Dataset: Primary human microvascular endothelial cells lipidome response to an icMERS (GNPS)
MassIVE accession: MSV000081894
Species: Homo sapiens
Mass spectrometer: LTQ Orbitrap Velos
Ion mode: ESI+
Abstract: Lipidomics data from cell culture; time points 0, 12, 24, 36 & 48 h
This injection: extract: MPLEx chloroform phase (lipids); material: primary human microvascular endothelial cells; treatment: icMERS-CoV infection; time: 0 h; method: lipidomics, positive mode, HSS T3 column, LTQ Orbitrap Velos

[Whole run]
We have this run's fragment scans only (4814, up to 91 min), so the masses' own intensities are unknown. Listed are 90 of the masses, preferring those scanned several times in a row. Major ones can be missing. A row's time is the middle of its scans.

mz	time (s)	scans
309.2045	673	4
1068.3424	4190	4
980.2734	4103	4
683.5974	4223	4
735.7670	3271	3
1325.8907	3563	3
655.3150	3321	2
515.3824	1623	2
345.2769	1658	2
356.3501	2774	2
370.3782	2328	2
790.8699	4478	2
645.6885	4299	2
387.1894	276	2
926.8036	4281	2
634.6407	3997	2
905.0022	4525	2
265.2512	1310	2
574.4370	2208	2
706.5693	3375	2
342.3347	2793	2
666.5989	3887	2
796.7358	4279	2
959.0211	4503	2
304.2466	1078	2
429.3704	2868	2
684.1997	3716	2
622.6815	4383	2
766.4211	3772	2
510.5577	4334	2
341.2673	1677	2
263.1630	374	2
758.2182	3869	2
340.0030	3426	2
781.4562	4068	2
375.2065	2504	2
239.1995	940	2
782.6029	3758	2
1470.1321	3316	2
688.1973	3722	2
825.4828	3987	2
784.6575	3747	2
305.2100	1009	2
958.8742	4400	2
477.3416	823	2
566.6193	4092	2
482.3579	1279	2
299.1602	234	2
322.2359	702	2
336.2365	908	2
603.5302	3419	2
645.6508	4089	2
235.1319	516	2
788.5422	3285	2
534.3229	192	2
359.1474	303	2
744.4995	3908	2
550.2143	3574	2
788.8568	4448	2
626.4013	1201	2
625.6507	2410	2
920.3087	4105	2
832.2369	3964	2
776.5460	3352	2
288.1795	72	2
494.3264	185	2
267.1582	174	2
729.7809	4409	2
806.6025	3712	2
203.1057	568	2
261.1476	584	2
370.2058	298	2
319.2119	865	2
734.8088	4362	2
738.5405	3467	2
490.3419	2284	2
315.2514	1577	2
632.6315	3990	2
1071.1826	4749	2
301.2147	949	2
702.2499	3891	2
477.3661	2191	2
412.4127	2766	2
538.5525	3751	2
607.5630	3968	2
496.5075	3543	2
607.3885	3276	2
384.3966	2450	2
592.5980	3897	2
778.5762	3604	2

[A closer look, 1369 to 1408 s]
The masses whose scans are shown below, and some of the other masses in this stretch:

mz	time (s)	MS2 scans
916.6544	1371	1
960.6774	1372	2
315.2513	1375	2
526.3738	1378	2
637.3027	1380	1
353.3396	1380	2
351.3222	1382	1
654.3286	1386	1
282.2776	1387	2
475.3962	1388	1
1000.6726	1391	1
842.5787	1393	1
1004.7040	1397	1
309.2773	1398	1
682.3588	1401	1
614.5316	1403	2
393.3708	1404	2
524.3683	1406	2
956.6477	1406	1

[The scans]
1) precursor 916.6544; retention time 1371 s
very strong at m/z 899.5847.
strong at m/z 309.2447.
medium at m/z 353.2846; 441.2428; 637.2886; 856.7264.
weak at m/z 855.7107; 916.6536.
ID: Best ion formula, uncertain: C46H94NO16+. This scan alone may not settle the call. Some main peaks are unassigned, so the spectrum may be mixed.

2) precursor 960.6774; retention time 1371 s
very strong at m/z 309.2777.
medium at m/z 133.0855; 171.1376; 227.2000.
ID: Low-mass fragments fit 171.1376 C10H19O2+, 133.0855 C6H13O3+. No formula scored well. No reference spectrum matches.

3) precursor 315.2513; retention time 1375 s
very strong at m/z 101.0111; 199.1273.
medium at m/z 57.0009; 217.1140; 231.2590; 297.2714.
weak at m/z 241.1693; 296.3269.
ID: Ion formula C18H35O4+; adduct and structure open. This scan alone may not settle the call. Some main peaks are unassigned, so the spectrum may be mixed.

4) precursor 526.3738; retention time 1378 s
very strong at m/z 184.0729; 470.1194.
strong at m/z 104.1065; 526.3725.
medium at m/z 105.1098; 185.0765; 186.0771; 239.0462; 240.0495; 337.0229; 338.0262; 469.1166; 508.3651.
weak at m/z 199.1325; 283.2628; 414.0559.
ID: Best ion formula, uncertain: C26H55NO7P+. What was isolated is the M+2 isotope of that ion.

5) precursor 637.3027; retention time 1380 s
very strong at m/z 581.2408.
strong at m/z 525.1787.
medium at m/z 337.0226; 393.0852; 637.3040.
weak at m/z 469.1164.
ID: Precursor loses C4H8 to 581.2408. Ranked ion formulas (unconfirmed): C29H49O15+, score 0.82. If right, neutral C29H48O15, [M+H]+. Under C29H49O15+: peaks explained: 581.2408 C25H41O15+, 525.1787 C21H33O15+, 393.0852 C11H21O15+. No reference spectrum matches.

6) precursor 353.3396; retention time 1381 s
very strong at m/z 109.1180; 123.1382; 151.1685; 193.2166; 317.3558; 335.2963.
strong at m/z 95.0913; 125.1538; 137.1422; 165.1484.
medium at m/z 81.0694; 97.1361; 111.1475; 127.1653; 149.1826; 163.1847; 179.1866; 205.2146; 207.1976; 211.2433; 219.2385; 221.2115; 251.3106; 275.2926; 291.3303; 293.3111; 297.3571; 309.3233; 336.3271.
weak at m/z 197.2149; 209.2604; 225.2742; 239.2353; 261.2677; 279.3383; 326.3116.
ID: Ion formula C23H45O2+; adduct and structure open. This scan alone may not settle the call. Some main peaks are unassigned, so the spectrum may be mixed.

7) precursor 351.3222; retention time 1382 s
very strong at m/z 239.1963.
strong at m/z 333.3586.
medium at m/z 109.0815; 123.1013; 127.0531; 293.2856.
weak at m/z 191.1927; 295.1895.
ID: Best ion formula, uncertain: C23H43O2+. This scan alone may not settle the call.

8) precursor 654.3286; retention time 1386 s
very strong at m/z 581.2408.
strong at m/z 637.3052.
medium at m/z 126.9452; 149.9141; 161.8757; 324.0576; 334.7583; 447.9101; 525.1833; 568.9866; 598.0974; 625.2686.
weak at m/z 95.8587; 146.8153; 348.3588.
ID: Best ion formula, uncertain: C33H54NO8P2+. The call may need more than this one scan.
Chance of each structure for C33H50O8P2 [M+NH4]+: CC(C)(C)c1ccc(OP2(=O)OCC3(CO2)COP(=O)(Oc2ccc(C(C)(C)C)cc2C(C)(C)C)OC3)c(C(C)(C)C)c1: 0.30; other: 0.70
Peaks: 581.2408 = C29H43O8P2+ (loss of C4H11N); 637.3052 = C33H51O8P2+ (loss of NH3)

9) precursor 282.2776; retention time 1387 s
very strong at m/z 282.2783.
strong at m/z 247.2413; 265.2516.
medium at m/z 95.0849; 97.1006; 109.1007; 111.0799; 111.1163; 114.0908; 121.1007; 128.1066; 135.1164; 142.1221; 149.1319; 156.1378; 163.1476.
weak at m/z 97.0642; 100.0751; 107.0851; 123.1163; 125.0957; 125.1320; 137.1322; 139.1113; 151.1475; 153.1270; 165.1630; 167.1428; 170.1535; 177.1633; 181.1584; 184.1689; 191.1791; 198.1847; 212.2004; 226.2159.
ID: Tentatively the lipid FA 18:1 amide (C18H35NO, [M+H]+).
Peaks: 95.0849 = C7H11+; 97.0642 = C6H9O+; 97.1006 = C7H13+; 100.0751 = C5H10NO+; 107.0851 = C8H11+; 109.1007 = C8H13+; 111.0799 = C7H11O+; 111.1163 = C8H15+; 114.0908 = C6H12NO+; 121.1007 = C9H13+; 123.1163 = C9H15+; 125.0957 = C8H13O+; 125.1320 = C9H17+; 128.1066 = C7H14NO+; 135.1164 = C10H15+; 137.1322 = C10H17+; 139.1113 = C9H15O+; 142.1221 = C8H16NO+; 149.1319 = C11H17+; 151.1475 = C11H19+; 153.1270 = C10H17O+; 156.1378 = C9H18NO+; 165.1630 = C12H21+; 167.1428 = C11H19O+; 170.1535 = C10H20NO+; 181.1584 = C12H21O+; 184.1689 = C11H22NO+ (loss of C7H14); 198.1847 = C12H24NO+ (loss of C6H12); 212.2004 = C13H26NO+ (loss of C5H10); 226.2159 = C14H28NO+ (loss of C4H8); 247.2413 = C18H31+ (loss of H2O + NH3); 265.2516 = C18H33O+ (loss of NH3); 282.2783 = precursor

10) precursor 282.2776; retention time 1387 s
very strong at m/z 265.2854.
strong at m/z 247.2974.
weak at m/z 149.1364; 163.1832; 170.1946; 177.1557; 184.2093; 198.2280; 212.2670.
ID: Best ion formula, uncertain: C18H36NO+. This scan alone may not settle the call. Some main peaks are unassigned, so the spectrum may be mixed.

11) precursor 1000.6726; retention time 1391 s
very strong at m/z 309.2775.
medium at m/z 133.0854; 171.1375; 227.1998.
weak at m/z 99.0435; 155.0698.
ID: Low-mass fragments fit 171.1375 C10H19O2+, 133.0854 C6H13O3+. No formula scored well. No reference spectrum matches.

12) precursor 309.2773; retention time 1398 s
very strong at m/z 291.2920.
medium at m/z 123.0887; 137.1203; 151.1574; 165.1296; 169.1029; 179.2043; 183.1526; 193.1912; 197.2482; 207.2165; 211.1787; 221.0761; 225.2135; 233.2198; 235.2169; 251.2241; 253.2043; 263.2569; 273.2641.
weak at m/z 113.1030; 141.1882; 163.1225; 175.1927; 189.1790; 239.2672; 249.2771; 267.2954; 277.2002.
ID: Ion formula C20H37O2+; adduct and structure open. This scan alone may not settle the call. Some main peaks are unassigned, so the spectrum may be mixed.

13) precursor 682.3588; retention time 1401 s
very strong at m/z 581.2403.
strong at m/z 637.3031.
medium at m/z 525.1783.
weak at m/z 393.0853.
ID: Precursor loses C2H7N to 637.3031. Ranked ion formulas (unconfirmed): C31H56NO15+, score 0.35. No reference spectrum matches.

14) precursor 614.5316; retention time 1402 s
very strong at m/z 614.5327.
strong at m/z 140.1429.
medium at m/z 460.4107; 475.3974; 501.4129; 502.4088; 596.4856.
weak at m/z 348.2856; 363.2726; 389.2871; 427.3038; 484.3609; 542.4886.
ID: Ranked ion formulas (unconfirmed): C36H72NO6+, score 0.83. Under C36H72NO6+: fragment formulas: 502.4088 C28H56NO6+, 501.4129 C29H57O6+, 475.3974 C27H55O6+, 389.2871 C21H41O6+, 363.2726 C19H39O6+. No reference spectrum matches.

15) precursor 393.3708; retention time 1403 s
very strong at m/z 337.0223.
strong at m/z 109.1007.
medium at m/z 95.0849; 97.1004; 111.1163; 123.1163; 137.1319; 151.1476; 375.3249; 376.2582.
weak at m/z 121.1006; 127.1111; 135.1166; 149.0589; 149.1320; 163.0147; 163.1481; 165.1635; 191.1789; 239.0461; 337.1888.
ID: Best ion formula, uncertain: C26H49O2+. This scan alone may not settle the call.

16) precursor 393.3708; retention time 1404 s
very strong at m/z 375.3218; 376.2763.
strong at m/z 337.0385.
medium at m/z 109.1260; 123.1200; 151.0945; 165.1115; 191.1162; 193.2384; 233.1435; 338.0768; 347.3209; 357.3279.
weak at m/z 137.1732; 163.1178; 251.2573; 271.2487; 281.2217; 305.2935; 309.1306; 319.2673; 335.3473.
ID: Best ion formula, uncertain: C26H49O2+. This scan alone may not settle the call. Some main peaks are unassigned, so the spectrum may be mixed.

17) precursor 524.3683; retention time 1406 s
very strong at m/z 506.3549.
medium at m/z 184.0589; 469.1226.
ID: Ion formula C26H55NO7P+; adduct and structure open. This scan alone may not settle the call.

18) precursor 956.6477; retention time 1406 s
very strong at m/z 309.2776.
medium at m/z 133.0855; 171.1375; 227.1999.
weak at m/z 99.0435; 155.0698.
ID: Low-mass fragments fit 171.1375 C10H19O2+, 133.0855 C6H13O3+. No formula scored well. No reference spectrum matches.

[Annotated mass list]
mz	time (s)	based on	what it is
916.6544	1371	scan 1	tentatively C46H94NO16+ (the spectrum may be mixed)
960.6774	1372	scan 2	unknown
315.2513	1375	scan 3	probably C18H35O4+ (the spectrum may be mixed)
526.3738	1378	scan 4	perhaps an isotope peak of C26H55NO7P+
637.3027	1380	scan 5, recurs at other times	unknown (perhaps background, or a peak's tail)
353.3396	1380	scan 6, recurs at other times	probably C23H45O2+ (the spectrum may be mixed) (perhaps background, or a peak's tail)
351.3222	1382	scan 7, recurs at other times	tentatively C23H43O2+ (perhaps background, or a peak's tail)
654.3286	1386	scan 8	tentatively C33H54NO8P2+
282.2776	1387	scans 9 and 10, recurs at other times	tentatively FA 18:1 amide, C18H35NO [M+H]+, usually a lab contaminant (perhaps background, or a peak's tail)
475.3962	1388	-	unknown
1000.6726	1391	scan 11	unknown
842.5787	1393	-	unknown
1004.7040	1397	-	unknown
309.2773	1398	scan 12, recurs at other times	probably C20H37O2+ (the spectrum may be mixed) (perhaps background, or a peak's tail)
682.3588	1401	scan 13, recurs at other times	unknown (perhaps background, or a peak's tail)
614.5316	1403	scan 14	unknown
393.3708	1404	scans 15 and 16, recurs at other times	tentatively C26H49O2+ (perhaps background, or a peak's tail)
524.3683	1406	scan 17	probably C26H55NO7P+
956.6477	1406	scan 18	unknown